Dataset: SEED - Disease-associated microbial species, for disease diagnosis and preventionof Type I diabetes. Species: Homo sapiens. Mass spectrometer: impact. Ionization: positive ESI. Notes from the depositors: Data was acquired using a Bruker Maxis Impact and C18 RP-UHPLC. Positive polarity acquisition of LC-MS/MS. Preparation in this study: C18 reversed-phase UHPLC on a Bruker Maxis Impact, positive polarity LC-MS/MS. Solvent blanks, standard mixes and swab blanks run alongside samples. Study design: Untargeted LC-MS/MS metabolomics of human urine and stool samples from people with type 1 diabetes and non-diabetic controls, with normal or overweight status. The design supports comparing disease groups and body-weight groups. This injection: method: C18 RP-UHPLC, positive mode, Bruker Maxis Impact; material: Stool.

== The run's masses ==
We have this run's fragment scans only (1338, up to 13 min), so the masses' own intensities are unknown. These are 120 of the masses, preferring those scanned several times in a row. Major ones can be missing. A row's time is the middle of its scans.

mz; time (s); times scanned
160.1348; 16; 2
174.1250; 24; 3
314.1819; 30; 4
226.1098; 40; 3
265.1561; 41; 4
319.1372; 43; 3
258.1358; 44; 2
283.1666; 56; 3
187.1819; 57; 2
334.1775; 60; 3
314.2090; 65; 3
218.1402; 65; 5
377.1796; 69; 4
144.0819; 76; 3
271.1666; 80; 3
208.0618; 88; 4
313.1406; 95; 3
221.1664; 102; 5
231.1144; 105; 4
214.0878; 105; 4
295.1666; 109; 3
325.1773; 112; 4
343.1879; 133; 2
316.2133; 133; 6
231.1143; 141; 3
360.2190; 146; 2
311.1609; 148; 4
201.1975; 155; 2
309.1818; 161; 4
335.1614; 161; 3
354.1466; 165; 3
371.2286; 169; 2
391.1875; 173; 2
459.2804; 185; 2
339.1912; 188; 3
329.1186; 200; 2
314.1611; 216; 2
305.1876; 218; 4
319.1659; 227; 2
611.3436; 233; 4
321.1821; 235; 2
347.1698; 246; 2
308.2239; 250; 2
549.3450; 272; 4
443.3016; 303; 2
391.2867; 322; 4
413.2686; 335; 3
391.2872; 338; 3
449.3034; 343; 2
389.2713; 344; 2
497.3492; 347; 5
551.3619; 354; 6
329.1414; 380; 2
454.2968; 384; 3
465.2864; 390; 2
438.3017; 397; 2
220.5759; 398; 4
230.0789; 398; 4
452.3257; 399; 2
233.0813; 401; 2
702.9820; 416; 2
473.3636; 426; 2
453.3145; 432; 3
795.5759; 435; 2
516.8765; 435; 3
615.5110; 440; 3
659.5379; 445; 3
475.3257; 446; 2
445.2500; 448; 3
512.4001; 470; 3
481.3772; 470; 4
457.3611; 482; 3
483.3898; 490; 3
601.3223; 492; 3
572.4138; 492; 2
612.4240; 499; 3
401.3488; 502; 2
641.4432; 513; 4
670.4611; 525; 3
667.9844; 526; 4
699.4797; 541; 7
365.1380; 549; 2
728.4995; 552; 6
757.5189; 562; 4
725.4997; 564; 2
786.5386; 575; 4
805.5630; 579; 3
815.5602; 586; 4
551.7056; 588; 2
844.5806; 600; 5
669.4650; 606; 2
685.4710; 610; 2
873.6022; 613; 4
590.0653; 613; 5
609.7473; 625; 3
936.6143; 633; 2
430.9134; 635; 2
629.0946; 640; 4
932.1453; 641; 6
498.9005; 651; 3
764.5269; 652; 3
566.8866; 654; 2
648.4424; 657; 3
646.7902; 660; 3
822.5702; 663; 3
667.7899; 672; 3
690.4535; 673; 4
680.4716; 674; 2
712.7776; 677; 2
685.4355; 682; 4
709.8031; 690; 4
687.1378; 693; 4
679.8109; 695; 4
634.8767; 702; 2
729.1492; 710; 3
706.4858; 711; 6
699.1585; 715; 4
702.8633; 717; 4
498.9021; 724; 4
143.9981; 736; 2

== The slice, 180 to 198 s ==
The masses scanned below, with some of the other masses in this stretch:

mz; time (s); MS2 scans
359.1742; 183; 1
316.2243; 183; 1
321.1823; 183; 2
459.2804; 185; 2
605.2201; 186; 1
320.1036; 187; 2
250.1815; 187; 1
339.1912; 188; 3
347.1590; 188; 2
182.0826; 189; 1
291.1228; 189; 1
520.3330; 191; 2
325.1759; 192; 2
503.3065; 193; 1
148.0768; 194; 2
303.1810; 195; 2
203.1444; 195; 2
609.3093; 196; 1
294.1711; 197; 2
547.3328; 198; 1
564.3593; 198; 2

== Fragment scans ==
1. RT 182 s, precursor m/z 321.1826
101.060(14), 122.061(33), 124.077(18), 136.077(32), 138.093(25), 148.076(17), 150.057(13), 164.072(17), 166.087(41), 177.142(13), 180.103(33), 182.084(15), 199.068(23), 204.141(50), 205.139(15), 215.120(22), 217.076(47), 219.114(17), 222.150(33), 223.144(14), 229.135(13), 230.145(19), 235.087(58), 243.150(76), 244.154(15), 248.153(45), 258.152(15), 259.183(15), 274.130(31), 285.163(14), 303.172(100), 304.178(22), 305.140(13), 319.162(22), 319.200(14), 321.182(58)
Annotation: Likely formula C17H24N2O4 ([M+H]+, ion C17H25N2O4+). Estimated probability 0.72.
Peak assignments:
m/z 101.060 C5H9O2+
m/z 122.061 C7H8NO+ (loss of C10H17NO3)
m/z 124.077 C7H10NO+ (loss of C10H15NO3)
m/z 136.077 C8H10NO+ (loss of C9H15NO3)
m/z 138.093 C8H12NO+ (loss of C9H13NO3)
m/z 150.057 C8H8NO2+ (loss of C9H17NO2)
m/z 164.072 C9H10NO2+ (loss of C8H15NO2)
m/z 166.087 C9H12NO2+ (loss of C8H13NO2)
m/z 180.103 C10H14NO2+ (loss of C7H11NO2)
m/z 182.084 C9H12NO3+ (loss of C8H13NO)
m/z 204.141 C13H18NO+ (loss of C4H7NO3)
m/z 215.120 C13H15N2O+ (loss of C4H10O3)
m/z 217.076 C12H11NO3+•
m/z 219.114 C12H15N2O2+ (loss of C5H10O2)
m/z 222.150 C13H20NO2+ (loss of C4H5NO2)
m/z 223.144 C12H19N2O2+ (loss of C5H6O2)
m/z 229.135 C14H17N2O+ (loss of C3H8O3)
m/z 235.087 C12H13NO4+•
m/z 243.150 C15H19N2O+ (loss of C2H6O3)
m/z 248.153 C14H20N2O2+•
m/z 258.152 C16H20NO2+ (loss of CH5NO2)
m/z 259.183 C16H23N2O+ (loss of CH2O3)
m/z 285.163 C17H21N2O2+ (loss of 2 H2O)
m/z 303.172 C17H23N2O3+ (loss of H2O)
m/z 321.182 precursor

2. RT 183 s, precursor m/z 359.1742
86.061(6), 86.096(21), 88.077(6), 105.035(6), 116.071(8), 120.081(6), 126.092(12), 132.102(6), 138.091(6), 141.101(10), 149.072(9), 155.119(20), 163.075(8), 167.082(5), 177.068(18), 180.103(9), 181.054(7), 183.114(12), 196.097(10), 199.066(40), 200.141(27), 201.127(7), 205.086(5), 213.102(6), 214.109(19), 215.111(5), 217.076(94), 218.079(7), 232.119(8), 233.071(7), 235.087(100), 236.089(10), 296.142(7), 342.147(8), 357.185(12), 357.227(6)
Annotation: Best ion formula, uncertain: C18H23N4O4+. Estimated probability 0.66.
Peak assignments:
m/z 86.061 C4H8NO+
m/z 86.096 C5H12N+
m/z 88.077 C4H10NO+
m/z 105.035 C7H5O+
m/z 116.071 C5H10NO2+
m/z 120.081 C8H10N+
m/z 126.092 C7H12NO+
m/z 132.102 C6H14NO2+
m/z 149.072 C8H9N2O+
m/z 155.119 C8H15N2O+
m/z 167.082 C8H11N2O2+ (loss of C10H12N2O2)
m/z 177.068 C9H9N2O2+ (loss of C9H14N2O2)
m/z 180.103 C10H14NO2+ (loss of C8H9N3O2)
m/z 183.114 C9H15N2O2+ (loss of C9H8N2O2)
m/z 200.141 C9H18N3O2+ (loss of C9H5NO2)
m/z 214.109 C10H16NO4+ (loss of C8H7N3)
m/z 217.076 C12H11NO3+•
m/z 235.087 C12H13NO4+•
m/z 296.142 C17H18N3O2+ (loss of CH5NO2)
m/z 342.147 C18H20N3O4+ (loss of NH3)

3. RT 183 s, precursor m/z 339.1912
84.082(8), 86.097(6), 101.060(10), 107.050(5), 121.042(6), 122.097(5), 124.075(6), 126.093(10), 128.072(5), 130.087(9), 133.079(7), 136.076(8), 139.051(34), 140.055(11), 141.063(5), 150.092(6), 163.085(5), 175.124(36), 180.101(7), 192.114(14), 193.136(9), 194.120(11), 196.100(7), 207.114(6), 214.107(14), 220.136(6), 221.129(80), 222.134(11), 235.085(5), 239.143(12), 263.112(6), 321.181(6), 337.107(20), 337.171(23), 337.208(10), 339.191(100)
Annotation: Ranked ion formulas (unconfirmed): C17H27N2O5+, score 0.19. Low-mass fragments fit 86.097 C5H12N+, 84.082 C5H10N+.

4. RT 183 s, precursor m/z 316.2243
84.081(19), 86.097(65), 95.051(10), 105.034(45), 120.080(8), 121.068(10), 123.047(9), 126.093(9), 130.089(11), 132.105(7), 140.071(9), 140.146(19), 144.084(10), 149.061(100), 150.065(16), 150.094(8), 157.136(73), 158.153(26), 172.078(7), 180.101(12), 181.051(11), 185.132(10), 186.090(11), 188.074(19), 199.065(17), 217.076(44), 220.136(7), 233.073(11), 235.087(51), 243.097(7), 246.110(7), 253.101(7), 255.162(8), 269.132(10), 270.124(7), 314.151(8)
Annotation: Likely formula C15H29N3O4 ([M+H]+, ion C15H30N3O4+). This scan alone may not settle the call. Estimated probability 0.90.
Candidates for C15H29N3O4 [M+H]+, with the chance of each:
Ala-Leu-Leu, CC(C)CC(NC(=O)C(CC(C)C)NC(=O)C(C)N)C(=O)O, p=10%
Ala-Leu-Ile, CCC(C)C(NC(=O)C(CC(C)C)NC(=O)C(C)N)C(=O)O, p=4%
Ala-Ile-Ile, CCC(C)C(NC(=O)C(NC(=O)C(C)N)C(C)CC)C(=O)O, p=3%
Ala-Ile-Leu, CCC(C)C(NC(=O)C(C)N)C(=O)NC(CC(C)C)C(=O)O, p=3%
not listed, p=80%
Peak assignments:
m/z 84.081 C5H10N+
m/z 86.097 C5H12N+
m/z 95.051 C6H7O+
m/z 105.034 C7H5O+
m/z 126.093 C7H12NO+ (loss of C8H18N2O3)
m/z 140.071 C7H10NO2+ (loss of C8H20N2O2)
m/z 149.061 C9H9O2+
m/z 157.136 C8H17N2O+ (loss of C7H13NO3)
m/z 172.078 C11H10NO+
m/z 180.101 C5H14N3O4+ (loss of C10H16)
m/z 220.136 C13H18NO2+
m/z 255.162 C14H23O4+ (loss of CH7N3)

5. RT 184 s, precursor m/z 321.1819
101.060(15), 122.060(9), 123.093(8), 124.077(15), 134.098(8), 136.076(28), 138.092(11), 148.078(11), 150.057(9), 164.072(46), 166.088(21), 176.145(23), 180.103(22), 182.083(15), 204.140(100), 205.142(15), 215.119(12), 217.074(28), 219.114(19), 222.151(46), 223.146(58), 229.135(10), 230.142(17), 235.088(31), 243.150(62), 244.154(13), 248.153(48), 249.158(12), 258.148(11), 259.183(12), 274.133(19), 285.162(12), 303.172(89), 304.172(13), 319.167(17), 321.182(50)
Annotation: Best ion formula, uncertain: C17H25N2O4+. This scan alone may not settle the call. Estimated probability 0.71.
Peak assignments:
m/z 101.060 C5H9O2+
m/z 122.060 C7H8NO+ (loss of C10H17NO3)
m/z 123.093 C7H11N2+ (loss of C10H14O4)
m/z 124.077 C7H10NO+ (loss of C10H15NO3)
m/z 134.098 C9H12N+ (loss of C8H13NO4)
m/z 136.076 C8H10NO+ (loss of C9H15NO3)
m/z 138.092 C8H12NO+ (loss of C9H13NO3)
m/z 148.078 C9H10NO+ (loss of C8H15NO3)
m/z 150.057 C8H8NO2+ (loss of C9H17NO2)
m/z 164.072 C9H10NO2+ (loss of C8H15NO2)
m/z 166.088 C9H12NO2+ (loss of C8H13NO2)
m/z 176.145 C12H18N+ (loss of C5H7NO4)
m/z 180.103 C10H14NO2+ (loss of C7H11NO2)
m/z 182.083 C9H12NO3+ (loss of C8H13NO)
m/z 204.140 C13H18NO+ (loss of C4H7NO3)
m/z 215.119 C13H15N2O+ (loss of C4H10O3)
m/z 217.074 C12H11NO3+•
m/z 219.114 C12H15N2O2+ (loss of C5H10O2)
m/z 222.151 C13H20NO2+ (loss of C4H5NO2)
m/z 223.146 C12H19N2O2+ (loss of C5H6O2)
m/z 229.135 C14H17N2O+ (loss of C3H8O3)
m/z 230.142 C11H20NO4+ (loss of C6H5N)
m/z 243.150 C15H19N2O+ (loss of C2H6O3)
m/z 248.153 C14H20N2O2+•
m/z 259.183 C16H23N2O+ (loss of CH2O3)
m/z 274.133 C15H18N2O3+•
m/z 285.162 C17H21N2O2+ (loss of 2 H2O)
m/z 303.172 C17H23N2O3+ (loss of H2O)
m/z 321.182 precursor

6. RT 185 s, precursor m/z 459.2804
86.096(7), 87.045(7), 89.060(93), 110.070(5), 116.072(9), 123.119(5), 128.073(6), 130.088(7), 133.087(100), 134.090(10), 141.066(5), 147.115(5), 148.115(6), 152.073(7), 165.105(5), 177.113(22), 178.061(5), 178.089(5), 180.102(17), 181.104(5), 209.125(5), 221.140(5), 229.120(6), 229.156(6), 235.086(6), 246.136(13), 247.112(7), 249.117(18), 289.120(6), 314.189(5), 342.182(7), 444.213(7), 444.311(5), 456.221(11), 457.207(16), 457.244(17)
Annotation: Likely decaethylene glycol, OCCOCCOCCOCCOCCOCCOCCOCCOCCOCCO (C20H42O11, [M+H]+). Estimated probability 0.82. Likely class: Organooxygen compounds.
Candidates for C20H42O11 [M+H]+, with the chance of each:
decaethylene glycol, OCCOCCOCCOCCOCCOCCOCCOCCOCCOCCO, p=82%
not listed, p=18%
Peak assignments:
m/z 87.045 C4H7O2+
m/z 89.060 C4H9O2+
m/z 133.087 C6H13O3+
m/z 177.113 C8H17O4+
m/z 221.140 C10H21O5+

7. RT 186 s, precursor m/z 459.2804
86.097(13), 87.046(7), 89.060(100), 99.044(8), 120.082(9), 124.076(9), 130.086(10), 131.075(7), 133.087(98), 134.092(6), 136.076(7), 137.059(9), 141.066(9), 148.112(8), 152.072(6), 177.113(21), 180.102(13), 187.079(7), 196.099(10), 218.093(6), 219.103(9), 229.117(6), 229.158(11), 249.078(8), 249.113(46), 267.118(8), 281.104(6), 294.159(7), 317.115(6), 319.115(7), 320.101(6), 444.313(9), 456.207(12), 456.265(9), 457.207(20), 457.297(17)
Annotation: Low-mass fragments fit 152.072 C8H10NO2+, 120.082 C8H10N+, 89.060 C4H9O2+, 86.097 C5H12N+. Often a marker: 89.060 (polyethylene glycol unit); isomers are possible.

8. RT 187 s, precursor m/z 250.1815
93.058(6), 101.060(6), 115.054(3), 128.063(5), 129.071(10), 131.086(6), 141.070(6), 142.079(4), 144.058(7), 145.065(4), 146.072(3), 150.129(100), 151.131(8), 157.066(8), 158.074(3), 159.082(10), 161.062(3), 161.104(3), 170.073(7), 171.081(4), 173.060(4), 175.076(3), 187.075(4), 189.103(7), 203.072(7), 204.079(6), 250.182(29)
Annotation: Likely formula C15H23NO2 ([M+H]+, ion C15H24NO2+). Estimated probability 0.93.
Peak assignments:
m/z 101.060 C5H9O2+ (loss of C10H15N)
m/z 129.071 C10H9+
m/z 131.086 C10H11+ (loss of C5H13NO2)
m/z 150.129 C10H16N+ (loss of C5H8O2)
m/z 250.182 precursor

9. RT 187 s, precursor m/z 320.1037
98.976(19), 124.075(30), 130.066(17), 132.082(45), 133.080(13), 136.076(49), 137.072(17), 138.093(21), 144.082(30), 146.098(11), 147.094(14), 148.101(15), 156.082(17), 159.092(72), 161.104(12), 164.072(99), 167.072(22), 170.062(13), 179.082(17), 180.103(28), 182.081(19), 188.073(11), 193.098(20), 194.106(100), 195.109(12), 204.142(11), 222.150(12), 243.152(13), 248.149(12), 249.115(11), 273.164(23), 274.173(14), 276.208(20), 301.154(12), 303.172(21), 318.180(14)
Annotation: Neutral losses: C2H8NO4P to 179.082. Low-mass fragments fit 156.082 C11H10N+, 146.098 C10H12N+, 144.082 C10H10N+, 138.093 C8H12NO+, 132.082 C9H10N+.

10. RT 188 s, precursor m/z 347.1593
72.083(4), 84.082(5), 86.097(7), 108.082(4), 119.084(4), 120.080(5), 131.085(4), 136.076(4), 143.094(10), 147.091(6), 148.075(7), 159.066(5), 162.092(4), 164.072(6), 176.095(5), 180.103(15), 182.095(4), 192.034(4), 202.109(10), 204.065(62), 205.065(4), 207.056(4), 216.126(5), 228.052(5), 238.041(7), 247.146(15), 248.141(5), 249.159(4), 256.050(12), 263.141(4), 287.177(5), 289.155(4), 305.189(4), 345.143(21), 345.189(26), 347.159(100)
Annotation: Low-mass fragments fit 108.082 C7H10N+, 86.097 C5H12N+, 84.082 C5H10N+.

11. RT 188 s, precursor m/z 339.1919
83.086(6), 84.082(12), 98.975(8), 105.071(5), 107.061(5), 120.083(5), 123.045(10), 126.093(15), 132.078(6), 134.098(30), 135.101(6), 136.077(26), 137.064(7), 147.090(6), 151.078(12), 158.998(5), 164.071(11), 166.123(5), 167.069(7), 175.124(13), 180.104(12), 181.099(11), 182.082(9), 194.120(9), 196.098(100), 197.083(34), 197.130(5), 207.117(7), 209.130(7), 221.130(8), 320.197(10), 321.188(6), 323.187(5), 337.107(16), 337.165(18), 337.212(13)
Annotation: Ranked ion formulas (unconfirmed): C17H27N2O5+, score 0.09. Low-mass fragments fit 151.078 C9H11O2+, 134.098 C9H12N+, 126.093 C7H12NO+, 120.083 C8H10N+, 107.061 C6H7N2+, 105.071 C8H9+, 84.082 C5H10N+, 83.086 C6H11+.

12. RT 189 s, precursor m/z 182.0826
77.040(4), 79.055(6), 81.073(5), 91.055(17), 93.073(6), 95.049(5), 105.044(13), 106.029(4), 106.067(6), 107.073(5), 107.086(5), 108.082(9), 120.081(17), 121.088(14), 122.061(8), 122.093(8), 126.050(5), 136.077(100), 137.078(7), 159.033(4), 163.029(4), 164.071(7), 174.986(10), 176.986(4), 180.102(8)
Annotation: Likely formula C9H11NO3 ([M+H]+, ion C9H12NO3+). Estimated probability 0.96.
Peak assignments:
m/z 77.040 C6H5+ (loss of C3H7NO3)
m/z 79.055 C6H7+ (loss of C3H5NO3)
m/z 91.055 C7H7+ (loss of C2H5NO3)
m/z 95.049 C6H7O+ (loss of C3H5NO2)
m/z 106.029 C6H4NO+ (loss of C3H8O2)
m/z 106.067 C7H8N+ (loss of C2H4O3)
m/z 107.086 C8H11+ (loss of CHNO3)
m/z 108.082 C7H10N+ (loss of C2H2O3)
m/z 120.081 C8H10N+ (loss of CH2O3)
m/z 122.061 C7H8NO+ (loss of C2H4O2)
m/z 136.077 C8H10NO+ (loss of CH2O2)
m/z 164.071 C9H10NO2+ (loss of H2O)

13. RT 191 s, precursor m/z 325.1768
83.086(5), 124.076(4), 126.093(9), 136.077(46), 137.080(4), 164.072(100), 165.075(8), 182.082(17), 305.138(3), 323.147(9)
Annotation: Best ion formula, uncertain: C16H25N2O5+. The call may need more than this one scan. Estimated probability 0.64.
Peak assignments:
m/z 83.086 C6H11+
m/z 124.076 C7H10NO+
m/z 126.093 C7H12NO+ (loss of C9H13NO4)
m/z 136.077 C8H10NO+ (loss of C8H15NO4)
m/z 164.072 C9H10NO2+ (loss of C7H15NO3)
m/z 182.082 C9H12NO3+ (loss of C7H13NO2)

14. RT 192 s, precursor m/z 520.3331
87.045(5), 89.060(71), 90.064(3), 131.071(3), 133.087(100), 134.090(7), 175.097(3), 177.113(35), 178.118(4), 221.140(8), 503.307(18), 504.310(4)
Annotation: undecaethylene glycol, C22H46O12, [M+NH4]+, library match (level 2). SMILES OCCOCCOCCOCCOCCOCCOCCOCCOCCOCCOCCO.
Peak assignments:
m/z 87.045 C4H7O2+
m/z 89.060 C4H9O2+
m/z 131.071 C6H11O3+
m/z 133.087 C6H13O3+
m/z 175.097 C8H15O4+
m/z 177.113 C8H17O4+
m/z 221.140 C10H21O5+
m/z 503.307 C22H47O12+ (loss of NH3)

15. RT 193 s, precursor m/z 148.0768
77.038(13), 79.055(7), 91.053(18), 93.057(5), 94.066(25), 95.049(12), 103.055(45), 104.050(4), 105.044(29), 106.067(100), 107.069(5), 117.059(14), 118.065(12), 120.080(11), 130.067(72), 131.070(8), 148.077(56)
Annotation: Likely O=C1CCc2ccccc2N1 (C9H9NO, [M+H]+). Estimated probability 0.81.
Candidates for C9H9NO [M+H]+, with the chance of each:
O=C1CCc2ccccc2N1, p=81%
not listed, p=19%
Peak assignments:
m/z 77.038 C6H5+ phenyl
m/z 79.055 C6H7+ (loss of C3H3NO)
m/z 94.066 C6H8N+ (loss of C3H2O)
m/z 95.049 C6H7O+ (loss of C3H3N)
m/z 103.055 C8H7+ (loss of CH3NO)
m/z 106.067 C7H8N+ (loss of C2H2O)
m/z 117.059 C8H7N+•
m/z 130.067 C9H8N+ (loss of H2O)
m/z 148.077 precursor

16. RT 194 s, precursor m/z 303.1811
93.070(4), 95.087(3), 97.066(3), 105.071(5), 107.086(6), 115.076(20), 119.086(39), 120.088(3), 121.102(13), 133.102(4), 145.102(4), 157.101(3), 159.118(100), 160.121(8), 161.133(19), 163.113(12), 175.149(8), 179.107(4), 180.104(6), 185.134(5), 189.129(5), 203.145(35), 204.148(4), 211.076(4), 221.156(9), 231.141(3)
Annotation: Likely formula C15H26O6 ([M+H]+, ion C15H27O6+). Estimated probability 0.70.
Peak assignments:
m/z 93.070 C7H9+
m/z 105.071 C8H9+
m/z 107.086 C8H11+ (loss of C7H16O6)
m/z 115.076 C6H11O2+ (loss of C9H16O4)
m/z 119.086 C9H11+
m/z 121.102 C9H13+ (loss of C6H14O6)
m/z 145.102 C11H13+
m/z 159.118 C12H15+
m/z 161.133 C12H17+
m/z 163.113 C11H15O+
m/z 175.149 C13H19+
m/z 185.134 C14H17+
m/z 189.129 C13H17O+
m/z 203.145 C14H19O+
m/z 221.156 C14H21O2+

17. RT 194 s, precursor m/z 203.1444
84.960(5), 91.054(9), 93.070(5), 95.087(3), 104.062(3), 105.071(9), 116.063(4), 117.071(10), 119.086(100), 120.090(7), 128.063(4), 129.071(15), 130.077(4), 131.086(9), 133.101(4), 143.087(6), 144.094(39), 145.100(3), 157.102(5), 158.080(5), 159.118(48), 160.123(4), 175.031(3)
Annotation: Composition C14H19O+; not identified further. Estimated probability 0.99.
Peak assignments:
m/z 91.054 C7H7+ (loss of C7H12O)
m/z 93.070 C7H9+ (loss of C7H10O)
m/z 105.071 C8H9+ (loss of C6H10O)
m/z 117.071 C9H9+ (loss of C5H10O)
m/z 119.086 C9H11+ (loss of C5H8O)
m/z 129.071 C10H9+ (loss of C4H10O)
m/z 131.086 C10H11+ (loss of C4H8O)
m/z 143.087 C11H11+ (loss of C3H8O)
m/z 144.094 C11H12+•
m/z 157.102 C12H13+ (loss of C2H6O)
m/z 159.118 C12H15+ (loss of C2H4O)

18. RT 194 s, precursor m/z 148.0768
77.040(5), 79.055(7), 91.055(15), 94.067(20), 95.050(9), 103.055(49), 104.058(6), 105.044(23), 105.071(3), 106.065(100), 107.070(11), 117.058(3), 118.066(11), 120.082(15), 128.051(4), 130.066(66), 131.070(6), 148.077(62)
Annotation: Likely O=C1CCc2ccccc2N1 (C9H9NO, [M+H]+). Estimated probability 0.82. Likely class: Quinolines and derivatives.
Candidates for C9H9NO [M+H]+, with the chance of each:
O=C1CCc2ccccc2N1, p=82%
not listed, p=18%
Peak assignments:
m/z 77.040 C6H5+ phenyl
m/z 79.055 C6H7+ (loss of C3H3NO)
m/z 91.055 C7H7+ benzyl/tropylium
m/z 94.067 C6H8N+ (loss of C3H2O)
m/z 95.050 C6H7O+ (loss of C3H3N)
m/z 103.055 C8H7+ (loss of CH3NO)
m/z 106.065 C7H8N+ (loss of C2H2O)
m/z 118.066 C8H8N+ (loss of CH2O)
m/z 120.082 C8H10N+ (loss of CO)
m/z 130.066 C9H8N+ (loss of H2O)
m/z 148.077 precursor

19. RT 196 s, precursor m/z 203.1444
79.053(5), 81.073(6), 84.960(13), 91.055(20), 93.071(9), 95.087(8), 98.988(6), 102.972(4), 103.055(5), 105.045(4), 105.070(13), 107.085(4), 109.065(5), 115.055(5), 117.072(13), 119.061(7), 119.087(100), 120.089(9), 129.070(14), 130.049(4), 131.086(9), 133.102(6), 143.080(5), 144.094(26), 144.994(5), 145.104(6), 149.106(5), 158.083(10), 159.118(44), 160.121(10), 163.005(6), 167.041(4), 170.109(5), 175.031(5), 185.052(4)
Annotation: Composition C14H19O+; not identified further. Estimated probability 0.99.
Peak assignments:
m/z 91.055 C7H7+ (loss of C7H12O)
m/z 93.071 C7H9+ (loss of C7H10O)
m/z 95.087 C7H11+ (loss of C7H8O)
m/z 103.055 C8H7+ (loss of C6H12O)
m/z 105.070 C8H9+ (loss of C6H10O)
m/z 107.085 C8H11+ (loss of C6H8O)
m/z 109.065 C7H9O+ (loss of C7H10)
m/z 115.055 C9H7+ (loss of C5H12O)
m/z 119.087 C9H11+ (loss of C5H8O)
m/z 129.070 C10H9+ (loss of C4H10O)
m/z 131.086 C10H11+ (loss of C4H8O)
m/z 133.102 C10H13+ (loss of C4H6O)
m/z 144.094 C11H12+•
m/z 145.104 C11H13+ (loss of C3H6O)
m/z 159.118 C12H15+ (loss of C2H4O)

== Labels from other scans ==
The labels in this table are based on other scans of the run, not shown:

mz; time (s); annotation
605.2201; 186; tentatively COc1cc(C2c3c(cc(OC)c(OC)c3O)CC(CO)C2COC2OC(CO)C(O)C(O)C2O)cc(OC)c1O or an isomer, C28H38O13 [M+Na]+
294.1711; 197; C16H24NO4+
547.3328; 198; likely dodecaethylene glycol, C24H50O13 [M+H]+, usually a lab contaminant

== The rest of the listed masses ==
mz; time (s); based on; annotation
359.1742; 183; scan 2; tentatively C18H23N4O4+
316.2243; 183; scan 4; probably C15H29N3O4 [M+H]+
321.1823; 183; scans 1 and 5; probably C17H24N2O4 [M+H]+
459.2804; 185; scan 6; likely decaethylene glycol, C20H42O11 [M+H]+, usually a lab contaminant
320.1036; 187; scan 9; unknown
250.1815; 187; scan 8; probably C15H23NO2 [M+H]+
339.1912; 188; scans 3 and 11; unknown
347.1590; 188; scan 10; unknown
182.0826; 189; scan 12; probably C9H11NO3 [M+H]+
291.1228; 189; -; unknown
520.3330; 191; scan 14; putatively undecaethylene glycol, C22H46O12 [M+NH4]+, usually a lab contaminant
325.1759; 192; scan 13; tentatively C16H25N2O5+
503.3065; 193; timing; probably [M+H]+ of the molecule that gives 520.3330 (putatively undecaethylene glycol), usually a lab contaminant
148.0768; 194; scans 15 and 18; likely O=C1CCc2ccccc2N1, C9H9NO [M+H]+
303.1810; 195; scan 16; probably C15H26O6 [M+H]+
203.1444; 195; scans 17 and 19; C14H19O+
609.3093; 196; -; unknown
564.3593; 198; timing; probably [M+NH4]+ of the molecule that gives 547.3328 (likely dodecaethylene glycol), usually a lab contaminant

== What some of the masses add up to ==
- At 191 s, 2 masses probably come from one molecule, putatively undecaethylene glycol (C22H46O12), usually a lab contaminant: 520.3330 [M+NH4]+ and 503.3065 [M+H]+.
- At 198 s, 2 masses probably come from one molecule, likely dodecaethylene glycol (C24H50O13), usually a lab contaminant: 547.3328 [M+H]+ and 564.3593 [M+NH4]+.